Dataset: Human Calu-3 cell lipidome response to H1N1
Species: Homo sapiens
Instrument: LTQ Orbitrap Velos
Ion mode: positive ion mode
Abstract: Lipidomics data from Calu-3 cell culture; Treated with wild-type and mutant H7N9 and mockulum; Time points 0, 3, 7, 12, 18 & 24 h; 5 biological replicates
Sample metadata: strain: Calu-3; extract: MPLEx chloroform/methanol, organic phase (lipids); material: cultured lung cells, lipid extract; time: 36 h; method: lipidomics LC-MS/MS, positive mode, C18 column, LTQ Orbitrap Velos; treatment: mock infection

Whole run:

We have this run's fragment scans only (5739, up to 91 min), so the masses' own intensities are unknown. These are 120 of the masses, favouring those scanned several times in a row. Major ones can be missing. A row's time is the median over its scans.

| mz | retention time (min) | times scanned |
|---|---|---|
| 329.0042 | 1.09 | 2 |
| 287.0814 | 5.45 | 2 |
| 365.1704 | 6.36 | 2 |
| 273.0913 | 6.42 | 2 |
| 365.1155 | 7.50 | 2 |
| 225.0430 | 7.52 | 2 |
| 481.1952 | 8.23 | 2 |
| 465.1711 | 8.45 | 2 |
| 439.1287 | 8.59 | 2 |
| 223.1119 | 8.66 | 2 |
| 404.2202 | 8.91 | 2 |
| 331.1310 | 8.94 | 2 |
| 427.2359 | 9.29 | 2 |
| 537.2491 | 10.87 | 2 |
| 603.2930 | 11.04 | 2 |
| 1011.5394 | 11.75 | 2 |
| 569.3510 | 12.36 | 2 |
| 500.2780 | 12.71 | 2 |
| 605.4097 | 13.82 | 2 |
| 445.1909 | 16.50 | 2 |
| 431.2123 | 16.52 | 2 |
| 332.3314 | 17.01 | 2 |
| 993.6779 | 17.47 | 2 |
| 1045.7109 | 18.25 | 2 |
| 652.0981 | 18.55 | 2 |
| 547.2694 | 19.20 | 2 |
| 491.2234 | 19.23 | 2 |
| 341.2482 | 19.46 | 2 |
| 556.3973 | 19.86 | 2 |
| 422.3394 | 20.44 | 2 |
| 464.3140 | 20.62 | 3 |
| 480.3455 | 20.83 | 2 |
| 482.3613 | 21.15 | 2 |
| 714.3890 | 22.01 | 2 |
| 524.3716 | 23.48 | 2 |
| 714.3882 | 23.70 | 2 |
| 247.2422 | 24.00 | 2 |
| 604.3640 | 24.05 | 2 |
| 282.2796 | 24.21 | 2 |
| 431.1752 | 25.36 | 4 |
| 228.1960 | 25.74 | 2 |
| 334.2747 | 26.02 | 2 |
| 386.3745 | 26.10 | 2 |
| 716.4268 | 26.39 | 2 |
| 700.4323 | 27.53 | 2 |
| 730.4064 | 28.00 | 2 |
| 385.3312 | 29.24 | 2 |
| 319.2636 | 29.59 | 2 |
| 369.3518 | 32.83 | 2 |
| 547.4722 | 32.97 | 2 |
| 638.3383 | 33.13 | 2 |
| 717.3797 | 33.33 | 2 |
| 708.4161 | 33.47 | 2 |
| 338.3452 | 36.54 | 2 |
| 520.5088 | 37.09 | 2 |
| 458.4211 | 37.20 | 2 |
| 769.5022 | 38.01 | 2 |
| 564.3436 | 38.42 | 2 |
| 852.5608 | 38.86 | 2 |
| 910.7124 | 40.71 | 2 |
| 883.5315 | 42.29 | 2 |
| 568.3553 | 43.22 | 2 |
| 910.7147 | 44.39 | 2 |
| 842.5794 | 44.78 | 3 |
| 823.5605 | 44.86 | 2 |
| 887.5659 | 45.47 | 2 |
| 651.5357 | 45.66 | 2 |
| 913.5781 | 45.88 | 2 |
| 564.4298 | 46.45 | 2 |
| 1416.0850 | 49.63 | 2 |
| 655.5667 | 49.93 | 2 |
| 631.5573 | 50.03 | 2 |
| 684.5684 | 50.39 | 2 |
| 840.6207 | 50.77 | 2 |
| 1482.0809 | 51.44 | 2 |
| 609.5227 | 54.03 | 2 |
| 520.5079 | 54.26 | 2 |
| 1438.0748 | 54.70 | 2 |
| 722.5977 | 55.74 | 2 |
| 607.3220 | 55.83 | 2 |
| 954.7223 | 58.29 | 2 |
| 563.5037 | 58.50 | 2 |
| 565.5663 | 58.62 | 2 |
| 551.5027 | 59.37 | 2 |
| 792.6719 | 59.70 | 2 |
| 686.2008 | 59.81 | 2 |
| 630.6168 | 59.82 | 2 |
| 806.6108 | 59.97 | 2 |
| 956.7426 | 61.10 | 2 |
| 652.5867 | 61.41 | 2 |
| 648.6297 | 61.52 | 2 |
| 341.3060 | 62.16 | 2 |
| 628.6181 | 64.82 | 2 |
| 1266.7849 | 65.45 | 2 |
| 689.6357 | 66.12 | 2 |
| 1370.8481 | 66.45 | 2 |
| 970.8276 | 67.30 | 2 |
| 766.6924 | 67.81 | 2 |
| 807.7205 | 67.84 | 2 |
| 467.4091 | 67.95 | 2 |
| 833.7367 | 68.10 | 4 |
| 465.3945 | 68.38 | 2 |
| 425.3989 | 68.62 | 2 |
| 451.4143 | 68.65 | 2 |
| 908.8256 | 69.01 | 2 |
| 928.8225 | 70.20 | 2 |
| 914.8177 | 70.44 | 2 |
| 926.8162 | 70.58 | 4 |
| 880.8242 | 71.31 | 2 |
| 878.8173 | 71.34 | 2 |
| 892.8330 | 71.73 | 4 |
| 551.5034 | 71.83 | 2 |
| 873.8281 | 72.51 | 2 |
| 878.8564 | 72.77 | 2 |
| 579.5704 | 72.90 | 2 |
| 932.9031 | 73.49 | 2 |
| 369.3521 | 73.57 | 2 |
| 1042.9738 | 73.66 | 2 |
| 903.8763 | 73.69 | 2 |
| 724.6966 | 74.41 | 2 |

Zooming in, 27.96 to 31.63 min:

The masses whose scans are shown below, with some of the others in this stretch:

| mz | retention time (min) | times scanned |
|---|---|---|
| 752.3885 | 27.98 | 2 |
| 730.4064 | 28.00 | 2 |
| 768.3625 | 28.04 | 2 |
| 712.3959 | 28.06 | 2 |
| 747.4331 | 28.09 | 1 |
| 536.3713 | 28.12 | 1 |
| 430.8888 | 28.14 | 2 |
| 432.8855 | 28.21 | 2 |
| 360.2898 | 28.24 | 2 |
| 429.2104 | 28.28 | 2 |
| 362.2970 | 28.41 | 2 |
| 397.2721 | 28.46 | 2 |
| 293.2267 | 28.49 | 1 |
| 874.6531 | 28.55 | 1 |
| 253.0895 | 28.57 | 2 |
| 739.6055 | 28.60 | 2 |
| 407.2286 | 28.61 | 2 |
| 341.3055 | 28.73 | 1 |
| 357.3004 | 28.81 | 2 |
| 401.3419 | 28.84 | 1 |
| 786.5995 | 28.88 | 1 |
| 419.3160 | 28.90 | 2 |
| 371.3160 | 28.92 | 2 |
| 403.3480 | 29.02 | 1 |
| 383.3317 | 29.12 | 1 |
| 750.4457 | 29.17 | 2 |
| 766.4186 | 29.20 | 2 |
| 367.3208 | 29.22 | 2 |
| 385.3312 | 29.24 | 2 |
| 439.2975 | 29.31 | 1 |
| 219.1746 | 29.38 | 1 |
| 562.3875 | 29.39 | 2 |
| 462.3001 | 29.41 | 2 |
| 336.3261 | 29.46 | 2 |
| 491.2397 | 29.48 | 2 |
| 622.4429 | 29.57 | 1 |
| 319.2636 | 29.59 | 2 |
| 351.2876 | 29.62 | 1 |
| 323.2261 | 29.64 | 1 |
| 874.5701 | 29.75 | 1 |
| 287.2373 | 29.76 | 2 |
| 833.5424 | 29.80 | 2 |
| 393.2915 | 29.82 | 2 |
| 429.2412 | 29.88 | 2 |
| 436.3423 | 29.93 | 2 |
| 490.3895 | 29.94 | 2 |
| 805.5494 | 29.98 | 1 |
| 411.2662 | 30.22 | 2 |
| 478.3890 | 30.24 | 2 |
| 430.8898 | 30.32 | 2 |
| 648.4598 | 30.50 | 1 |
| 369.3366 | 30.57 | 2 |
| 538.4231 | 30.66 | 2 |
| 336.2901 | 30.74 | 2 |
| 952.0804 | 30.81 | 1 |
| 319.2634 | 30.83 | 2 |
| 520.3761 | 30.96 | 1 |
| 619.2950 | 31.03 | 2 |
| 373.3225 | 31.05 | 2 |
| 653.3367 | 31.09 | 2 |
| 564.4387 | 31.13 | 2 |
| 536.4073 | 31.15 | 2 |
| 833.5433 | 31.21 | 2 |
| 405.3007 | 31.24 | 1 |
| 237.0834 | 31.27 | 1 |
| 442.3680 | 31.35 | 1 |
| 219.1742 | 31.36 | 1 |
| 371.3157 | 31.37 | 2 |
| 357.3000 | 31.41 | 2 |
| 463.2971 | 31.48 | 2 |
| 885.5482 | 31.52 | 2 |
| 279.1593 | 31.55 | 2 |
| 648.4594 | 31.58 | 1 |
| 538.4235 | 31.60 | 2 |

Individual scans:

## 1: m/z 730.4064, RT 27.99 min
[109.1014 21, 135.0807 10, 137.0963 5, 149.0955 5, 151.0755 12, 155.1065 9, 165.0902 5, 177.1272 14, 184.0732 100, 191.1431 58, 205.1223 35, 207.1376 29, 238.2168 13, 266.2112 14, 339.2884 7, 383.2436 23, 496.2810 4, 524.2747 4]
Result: Low-mass fragments fit 155.1065 C9H15O2+, 135.0807 C9H11O+, 109.1014 C8H13+. No formula scored well. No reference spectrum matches.

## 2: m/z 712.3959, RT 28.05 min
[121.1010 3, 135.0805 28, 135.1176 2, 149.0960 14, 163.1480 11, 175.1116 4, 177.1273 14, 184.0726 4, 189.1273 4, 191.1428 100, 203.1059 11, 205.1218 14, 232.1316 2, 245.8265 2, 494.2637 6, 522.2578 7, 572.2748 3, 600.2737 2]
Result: Low-mass fragments fit 163.1480 C12H19+, 149.0960 C10H13O+, 135.0805 C9H11O+. No formula scored well. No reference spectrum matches.

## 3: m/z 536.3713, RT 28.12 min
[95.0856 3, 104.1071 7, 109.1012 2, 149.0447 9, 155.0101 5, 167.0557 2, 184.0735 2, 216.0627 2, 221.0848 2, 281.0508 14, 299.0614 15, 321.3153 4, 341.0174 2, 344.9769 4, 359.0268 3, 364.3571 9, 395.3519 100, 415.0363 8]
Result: Level 3: LPE 22:1 | C27H54NO7P | [M+H]+. Double-bond position and branching are not determined.
Peaks: 395.3519 C25H47O3+ (C2H8NO4P lost) | 364.3571 C24H46NO+ (C3H9O6P lost) | 321.3153 C22H41O+ | 155.0101 C3H8O5P+

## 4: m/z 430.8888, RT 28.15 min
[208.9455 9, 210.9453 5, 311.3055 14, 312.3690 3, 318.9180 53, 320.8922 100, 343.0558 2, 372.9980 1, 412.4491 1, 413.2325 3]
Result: Likely inorganic or metal-containing ion. A better scan would help confirm this. Estimated probability 0.78.

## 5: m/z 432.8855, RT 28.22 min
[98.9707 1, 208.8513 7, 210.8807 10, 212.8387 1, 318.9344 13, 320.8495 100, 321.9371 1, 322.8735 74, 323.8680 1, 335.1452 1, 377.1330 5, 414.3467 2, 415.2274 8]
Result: Likely inorganic or metal-containing ion. Estimated probability 0.80.

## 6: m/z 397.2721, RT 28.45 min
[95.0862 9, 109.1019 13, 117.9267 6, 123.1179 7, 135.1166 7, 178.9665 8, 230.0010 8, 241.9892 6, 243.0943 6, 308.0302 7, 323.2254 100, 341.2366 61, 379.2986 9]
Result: Low-mass fragments fit 135.1166 C10H15+, 109.1019 C8H13+, 95.0862 C7H11+. No formula scored well. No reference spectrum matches.

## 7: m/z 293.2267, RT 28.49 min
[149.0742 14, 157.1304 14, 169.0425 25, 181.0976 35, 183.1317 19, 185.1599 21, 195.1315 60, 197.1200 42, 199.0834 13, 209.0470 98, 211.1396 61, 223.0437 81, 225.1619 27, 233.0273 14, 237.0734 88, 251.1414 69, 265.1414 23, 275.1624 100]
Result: No formula scored well. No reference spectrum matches.

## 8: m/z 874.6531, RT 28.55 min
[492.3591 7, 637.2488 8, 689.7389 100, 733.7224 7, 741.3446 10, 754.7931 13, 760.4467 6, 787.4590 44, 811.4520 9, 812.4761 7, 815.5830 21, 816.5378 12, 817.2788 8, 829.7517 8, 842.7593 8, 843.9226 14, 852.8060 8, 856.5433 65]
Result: Ion formula probably C48H93NO10P+. A better scan would help confirm this. Much of the strong signal is not assigned to this ion.

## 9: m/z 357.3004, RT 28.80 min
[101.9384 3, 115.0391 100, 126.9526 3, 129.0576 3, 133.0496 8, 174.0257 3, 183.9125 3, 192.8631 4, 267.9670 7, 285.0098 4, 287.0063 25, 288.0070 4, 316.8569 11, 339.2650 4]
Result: Ion formula probably C21H41O4+. A better scan would help confirm this. Estimated probability 0.81.
Peaks: 133.0496 C5H9O4+ | 115.0391 C5H7O3+

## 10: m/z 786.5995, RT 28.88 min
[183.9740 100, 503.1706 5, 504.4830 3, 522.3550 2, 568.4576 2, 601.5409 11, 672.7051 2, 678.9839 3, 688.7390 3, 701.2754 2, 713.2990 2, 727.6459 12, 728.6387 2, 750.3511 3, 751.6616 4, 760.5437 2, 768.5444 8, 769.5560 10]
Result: Ion formula probably C44H85NO8P+. A better scan would help confirm this. Much of the strong signal is not assigned to this ion.

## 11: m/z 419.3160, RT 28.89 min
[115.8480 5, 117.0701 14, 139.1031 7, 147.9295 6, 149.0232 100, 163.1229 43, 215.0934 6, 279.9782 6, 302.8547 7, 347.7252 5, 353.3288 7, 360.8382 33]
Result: Ion formula probably C26H43O4+. Estimated probability 0.67. Class: Benzene and substituted derivatives.
Peaks: 149.0232 C8H5O3+ | 117.0701 C9H9+

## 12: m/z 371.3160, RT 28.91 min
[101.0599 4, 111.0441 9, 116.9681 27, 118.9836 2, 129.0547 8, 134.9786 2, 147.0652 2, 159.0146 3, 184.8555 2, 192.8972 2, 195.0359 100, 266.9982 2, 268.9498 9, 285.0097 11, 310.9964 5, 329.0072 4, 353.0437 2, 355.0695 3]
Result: Composition C22H43O4+; not identified further. Much of the strong signal is not assigned to this ion.

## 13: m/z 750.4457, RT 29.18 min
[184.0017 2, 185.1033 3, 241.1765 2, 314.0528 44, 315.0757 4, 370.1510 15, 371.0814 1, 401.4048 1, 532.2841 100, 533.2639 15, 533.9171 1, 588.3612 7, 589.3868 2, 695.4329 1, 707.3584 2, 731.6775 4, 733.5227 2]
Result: C44H61N3NaO6+; most likely C44H61N3O6 as [M+Na]+. No structure assigned. A better scan would help confirm this. Estimated probability 0.80.
Peaks: 532.2841 C34H39NNaO3+ | 314.0528 C16H9N3NaO3+
Possible structures for C44H61N3O6 [M+Na]+ (probability): 0.17 CC(C)(C)c1cc(Cn2c(=O)n(Cc3cc(C(C)(C)C)c(O)c(C(C)(C)C)c3)c(=O)n(Cc3cc(C(C)(C)C)c(O)c(C(C)(C)C)c3)c2=O)ccc1O | 0.83 not listed

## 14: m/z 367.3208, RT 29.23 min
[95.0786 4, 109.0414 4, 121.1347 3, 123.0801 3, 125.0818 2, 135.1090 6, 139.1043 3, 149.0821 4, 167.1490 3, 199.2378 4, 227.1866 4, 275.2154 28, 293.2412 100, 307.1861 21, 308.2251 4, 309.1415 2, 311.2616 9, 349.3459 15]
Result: Composition C23H43O3+; not identified further. A better scan would help confirm this. Much of the strong signal is not assigned to this ion.

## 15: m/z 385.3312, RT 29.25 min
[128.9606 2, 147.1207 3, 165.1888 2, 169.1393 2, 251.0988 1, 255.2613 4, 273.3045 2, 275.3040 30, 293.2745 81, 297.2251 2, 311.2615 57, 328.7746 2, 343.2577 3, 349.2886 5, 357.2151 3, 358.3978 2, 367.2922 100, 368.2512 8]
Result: Composition C23H45O4+; not identified further. A better scan would help confirm this. Much of the strong signal is not assigned to this ion.

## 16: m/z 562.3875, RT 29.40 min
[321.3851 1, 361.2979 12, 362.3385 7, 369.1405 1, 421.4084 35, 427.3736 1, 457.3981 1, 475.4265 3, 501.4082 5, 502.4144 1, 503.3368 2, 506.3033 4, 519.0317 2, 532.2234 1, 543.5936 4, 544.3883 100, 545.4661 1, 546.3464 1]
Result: Composition C29H57NO7P+; not identified further. A better scan would help confirm this.

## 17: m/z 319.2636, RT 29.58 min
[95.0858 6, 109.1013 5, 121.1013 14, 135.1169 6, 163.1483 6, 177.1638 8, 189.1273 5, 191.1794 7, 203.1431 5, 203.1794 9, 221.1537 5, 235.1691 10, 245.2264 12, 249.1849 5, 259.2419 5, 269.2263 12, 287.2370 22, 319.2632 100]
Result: C21H34O2, seen as [M+H]+: FA 20:4 methyl ester.
Peaks: 319.2632 precursor | 287.2370 C20H31O+ (CH4O lost) | 269.2263 C20H29+ | 259.2419 C19H31+ (C2H4O2 lost) | 249.1849 C16H25O2+ (C5H10 lost) | 245.2264 C18H29+ (C3H6O2 lost) | 235.1691 C15H23O2+ (C6H12 lost) | 221.1537 C14H21O2+ (C7H14 lost) | 203.1794 C15H23+ (C6H12O2 lost) | 203.1431 C14H19O+ (C7H16O lost) | 191.1794 C14H23+ (C7H12O2 lost) | 189.1273 C13H17O+ (C8H18O lost) | 177.1638 C13H21+ (C8H14O2 lost) | 163.1483 C12H19+ (C9H16O2 lost) | 135.1169 C10H15+ (C11H20O2 lost) | 121.1013 C9H13+ (C12H22O2 lost) | 109.1013 C8H13+ | 95.0858 C7H11+

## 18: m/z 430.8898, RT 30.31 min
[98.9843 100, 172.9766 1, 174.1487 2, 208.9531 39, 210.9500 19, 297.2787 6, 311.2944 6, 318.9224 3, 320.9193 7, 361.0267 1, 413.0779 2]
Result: Likely inorganic or metal-containing ion. Estimated probability 0.80.

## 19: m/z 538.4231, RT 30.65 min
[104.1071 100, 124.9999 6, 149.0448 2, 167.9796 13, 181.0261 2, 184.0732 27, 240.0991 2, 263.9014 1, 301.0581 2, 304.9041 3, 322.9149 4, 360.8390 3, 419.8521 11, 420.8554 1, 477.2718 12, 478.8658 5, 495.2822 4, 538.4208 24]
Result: C28H61NO6P+; most likely C28H60NO6P as [M+H]+. No structure assigned. Estimated probability 0.97.
Peaks: 538.4208 precursor | 184.0732 C5H15NO4P+ | 124.9999 C2H6O4P+ | 104.1071 C5H14NO+

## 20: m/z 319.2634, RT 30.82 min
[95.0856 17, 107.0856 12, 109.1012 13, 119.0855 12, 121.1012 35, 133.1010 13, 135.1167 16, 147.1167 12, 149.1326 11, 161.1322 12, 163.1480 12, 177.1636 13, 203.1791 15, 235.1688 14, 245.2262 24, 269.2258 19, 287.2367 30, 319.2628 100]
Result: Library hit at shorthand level: FA 20:4 methyl ester | C21H34O2 | [M+H]+.
Peaks: 319.2628 precursor | 287.2367 C20H31O+ (CH4O lost) | 269.2258 C20H29+ | 245.2262 C18H29+ (C3H6O2 lost) | 235.1688 C15H23O2+ (C6H12 lost) | 203.1791 C15H23+ (C6H12O2 lost) | 177.1636 C13H21+ (C8H14O2 lost) | 163.1480 C12H19+ (C9H16O2 lost) | 161.1322 C12H17+ (C9H18O2 lost) | 149.1326 C11H17+ (C10H18O2 lost) | 147.1167 C11H15+ (C10H20O2 lost) | 135.1167 C10H15+ (C11H20O2 lost) | 133.1010 C10H13+ (C11H22O2 lost) | 121.1012 C9H13+ (C12H22O2 lost) | 119.0855 C9H11+ | 109.1012 C8H13+ | 107.0856 C8H11+ | 95.0856 C7H11+

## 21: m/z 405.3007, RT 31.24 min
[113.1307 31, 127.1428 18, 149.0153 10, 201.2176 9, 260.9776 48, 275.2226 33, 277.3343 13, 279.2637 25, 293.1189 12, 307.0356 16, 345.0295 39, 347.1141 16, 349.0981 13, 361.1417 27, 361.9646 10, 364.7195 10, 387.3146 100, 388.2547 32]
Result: Ion formula probably C25H41O4+. A better scan would help confirm this. Much of the strong signal is not assigned to this ion.

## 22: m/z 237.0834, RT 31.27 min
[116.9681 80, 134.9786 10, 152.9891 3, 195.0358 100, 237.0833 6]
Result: Likely inorganic or metal-containing ion. Estimated probability 0.93.

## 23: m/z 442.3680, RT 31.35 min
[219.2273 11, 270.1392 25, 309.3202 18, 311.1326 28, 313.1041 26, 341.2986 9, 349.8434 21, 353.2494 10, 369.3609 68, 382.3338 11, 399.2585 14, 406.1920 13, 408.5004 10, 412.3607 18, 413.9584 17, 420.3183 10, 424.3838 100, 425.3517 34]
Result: Ion formula probably C29H48NO2+. A better scan would help confirm this. Much of the strong signal is not assigned to this ion.

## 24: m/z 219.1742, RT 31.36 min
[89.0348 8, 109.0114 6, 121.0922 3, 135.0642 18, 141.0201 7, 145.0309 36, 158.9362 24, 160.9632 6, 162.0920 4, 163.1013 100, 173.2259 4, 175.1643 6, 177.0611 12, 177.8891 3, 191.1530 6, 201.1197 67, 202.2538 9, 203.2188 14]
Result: Ion formula probably C15H23O+. A better scan would help confirm this. Much of the strong signal is not assigned to this ion.

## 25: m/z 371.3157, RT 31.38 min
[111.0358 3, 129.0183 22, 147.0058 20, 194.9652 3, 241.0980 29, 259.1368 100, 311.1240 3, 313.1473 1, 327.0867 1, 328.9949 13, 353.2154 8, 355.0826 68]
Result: Composition C22H43O4+; not identified further. A better scan would help confirm this. Much of the strong signal is not assigned to this ion.

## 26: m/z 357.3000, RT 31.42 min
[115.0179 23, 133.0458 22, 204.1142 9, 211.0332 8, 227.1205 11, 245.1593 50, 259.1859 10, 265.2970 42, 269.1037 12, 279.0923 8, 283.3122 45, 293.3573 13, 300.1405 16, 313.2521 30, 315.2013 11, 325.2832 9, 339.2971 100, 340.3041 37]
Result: Composition C21H41O4+; not identified further. A better scan would help confirm this. Much of the strong signal is not assigned to this ion.

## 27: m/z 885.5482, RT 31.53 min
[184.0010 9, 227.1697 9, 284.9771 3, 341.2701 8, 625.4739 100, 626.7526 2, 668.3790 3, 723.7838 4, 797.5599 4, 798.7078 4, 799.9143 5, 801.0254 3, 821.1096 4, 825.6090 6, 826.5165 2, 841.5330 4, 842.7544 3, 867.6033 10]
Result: A weak lead: PI 38:5, C47H81O13P, [M+H]+. A better scan would help confirm this. Estimated probability 0.52.
Peaks: 625.4739 C40H66O3P+ | 341.2701 C20H37O4+

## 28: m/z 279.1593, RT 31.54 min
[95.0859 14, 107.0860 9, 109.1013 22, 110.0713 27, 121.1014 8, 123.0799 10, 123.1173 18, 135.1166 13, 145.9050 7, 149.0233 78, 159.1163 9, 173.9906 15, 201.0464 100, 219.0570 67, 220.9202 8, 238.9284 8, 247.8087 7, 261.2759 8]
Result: Composition C16H23O4+; not identified further. A better scan would help confirm this.

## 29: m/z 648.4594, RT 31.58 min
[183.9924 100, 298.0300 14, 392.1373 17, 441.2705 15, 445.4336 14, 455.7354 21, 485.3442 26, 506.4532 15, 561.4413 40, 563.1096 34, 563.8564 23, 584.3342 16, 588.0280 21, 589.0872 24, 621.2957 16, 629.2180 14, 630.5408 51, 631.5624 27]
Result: Ion formula probably C34H67NO8P+.

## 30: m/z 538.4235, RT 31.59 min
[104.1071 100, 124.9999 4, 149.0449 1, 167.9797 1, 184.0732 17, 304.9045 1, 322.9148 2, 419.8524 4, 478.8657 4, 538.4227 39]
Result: C28H61NO6P+; most likely C28H60NO6P as [M+H]+. No structure assigned. Estimated probability 0.98.
Peaks: 538.4227 precursor | 184.0732 C5H15NO4P+ | 104.1071 C5H14NO+

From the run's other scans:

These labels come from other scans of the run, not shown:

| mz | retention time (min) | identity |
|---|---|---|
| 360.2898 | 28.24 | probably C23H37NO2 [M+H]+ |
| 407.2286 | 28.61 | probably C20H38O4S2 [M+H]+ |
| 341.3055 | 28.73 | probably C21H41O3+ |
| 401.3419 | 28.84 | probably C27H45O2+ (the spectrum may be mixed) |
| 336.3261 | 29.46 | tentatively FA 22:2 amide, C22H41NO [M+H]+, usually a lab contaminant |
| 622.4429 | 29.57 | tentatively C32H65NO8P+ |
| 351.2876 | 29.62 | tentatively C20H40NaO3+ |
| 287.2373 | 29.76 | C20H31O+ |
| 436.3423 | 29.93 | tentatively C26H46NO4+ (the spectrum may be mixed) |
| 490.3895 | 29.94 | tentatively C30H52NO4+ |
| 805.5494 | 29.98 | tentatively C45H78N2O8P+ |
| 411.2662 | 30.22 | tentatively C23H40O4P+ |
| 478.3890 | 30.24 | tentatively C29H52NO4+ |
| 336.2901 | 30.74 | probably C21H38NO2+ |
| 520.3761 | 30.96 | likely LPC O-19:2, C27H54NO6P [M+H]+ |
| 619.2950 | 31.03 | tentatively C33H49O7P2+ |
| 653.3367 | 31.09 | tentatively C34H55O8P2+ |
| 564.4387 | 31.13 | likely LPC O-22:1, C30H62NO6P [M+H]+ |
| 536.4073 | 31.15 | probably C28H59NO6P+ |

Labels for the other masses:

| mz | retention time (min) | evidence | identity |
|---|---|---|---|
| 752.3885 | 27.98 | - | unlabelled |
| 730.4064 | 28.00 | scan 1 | unlabelled |
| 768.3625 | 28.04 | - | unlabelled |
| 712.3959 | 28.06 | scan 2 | unlabelled |
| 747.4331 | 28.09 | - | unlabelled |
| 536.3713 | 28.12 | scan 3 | LPE 22:1, C27H54NO7P [M+H]+ |
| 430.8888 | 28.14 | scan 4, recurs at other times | probably an inorganic or metal-containing ion (perhaps background, or a peak's tail) |
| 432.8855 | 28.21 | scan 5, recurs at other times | probably an inorganic or metal-containing ion (perhaps background, or a peak's tail) |
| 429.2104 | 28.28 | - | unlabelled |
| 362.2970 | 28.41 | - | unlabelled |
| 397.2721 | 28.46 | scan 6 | unlabelled |
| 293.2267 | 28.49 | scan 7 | unlabelled |
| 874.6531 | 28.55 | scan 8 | tentatively C48H93NO10P+ (the spectrum may be mixed) |
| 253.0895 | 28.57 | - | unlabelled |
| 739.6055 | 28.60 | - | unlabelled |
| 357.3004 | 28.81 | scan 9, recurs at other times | tentatively C21H41O4+ (perhaps background, or a peak's tail) |
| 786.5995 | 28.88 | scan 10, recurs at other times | tentatively C44H85NO8P+ (the spectrum may be mixed) (perhaps background, or a peak's tail) |
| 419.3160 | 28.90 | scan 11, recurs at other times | tentatively C26H43O4+ (perhaps background, or a peak's tail) |
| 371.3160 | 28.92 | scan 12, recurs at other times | probably C22H43O4+ (the spectrum may be mixed) (perhaps background, or a peak's tail) |
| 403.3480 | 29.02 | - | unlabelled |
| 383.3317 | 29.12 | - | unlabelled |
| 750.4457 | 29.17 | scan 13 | probably C44H61N3O6 [M+Na]+ |
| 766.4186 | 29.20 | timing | probably [M+K]+ of the molecule that gives 750.4457 (C44H61N3O6) |
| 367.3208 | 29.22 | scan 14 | probably C23H43O3+ (the spectrum may be mixed) |
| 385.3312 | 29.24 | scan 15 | probably C23H45O4+ (the spectrum may be mixed) |
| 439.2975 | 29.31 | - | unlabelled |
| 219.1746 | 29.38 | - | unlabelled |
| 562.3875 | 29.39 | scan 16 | probably C29H57NO7P+ |
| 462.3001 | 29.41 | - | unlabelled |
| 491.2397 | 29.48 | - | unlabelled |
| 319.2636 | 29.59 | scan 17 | putatively FA 20:4 methyl ester, C21H34O2 [M+H]+ |
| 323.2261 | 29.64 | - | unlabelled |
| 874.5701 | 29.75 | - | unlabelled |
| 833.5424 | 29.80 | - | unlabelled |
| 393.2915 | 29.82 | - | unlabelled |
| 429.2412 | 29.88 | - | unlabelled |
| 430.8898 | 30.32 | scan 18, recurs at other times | probably an inorganic or metal-containing ion (perhaps background, or a peak's tail) |
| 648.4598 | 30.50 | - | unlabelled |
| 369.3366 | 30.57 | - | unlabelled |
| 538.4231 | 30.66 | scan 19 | probably C28H60NO6P [M+H]+ |
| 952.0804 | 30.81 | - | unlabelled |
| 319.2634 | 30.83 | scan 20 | putatively FA 20:4 methyl ester, C21H34O2 [M+H]+ |
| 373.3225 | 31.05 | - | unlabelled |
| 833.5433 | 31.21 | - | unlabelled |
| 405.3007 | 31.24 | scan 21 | tentatively C25H41O4+ (the spectrum may be mixed) |
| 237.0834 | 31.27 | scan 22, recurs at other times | probably an inorganic or metal-containing ion (perhaps background, or a peak's tail) |
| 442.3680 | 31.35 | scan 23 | tentatively C29H48NO2+ (the spectrum may be mixed) |
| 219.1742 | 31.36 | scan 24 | tentatively C15H23O+ (the spectrum may be mixed) |
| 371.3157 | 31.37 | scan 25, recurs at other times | probably C22H43O4+ (the spectrum may be mixed) (perhaps background, or a peak's tail) |
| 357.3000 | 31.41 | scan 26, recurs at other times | probably C21H41O4+ (the spectrum may be mixed) (perhaps background, or a peak's tail) |
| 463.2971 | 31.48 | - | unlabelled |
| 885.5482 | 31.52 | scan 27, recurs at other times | tentatively PI 38:5, C47H81O13P [M+H]+ (perhaps background, or a peak's tail) |
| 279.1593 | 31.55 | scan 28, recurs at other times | probably C16H23O4+ (perhaps background, or a peak's tail) |
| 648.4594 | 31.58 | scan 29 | tentatively C34H67NO8P+ |
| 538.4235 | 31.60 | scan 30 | probably C28H60NO6P [M+H]+ |

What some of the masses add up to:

- At 29.17 min, 2 masses probably come from one molecule, C44H61N3O6: 750.4457 [M+Na]+ and 766.4186 [M+K]+.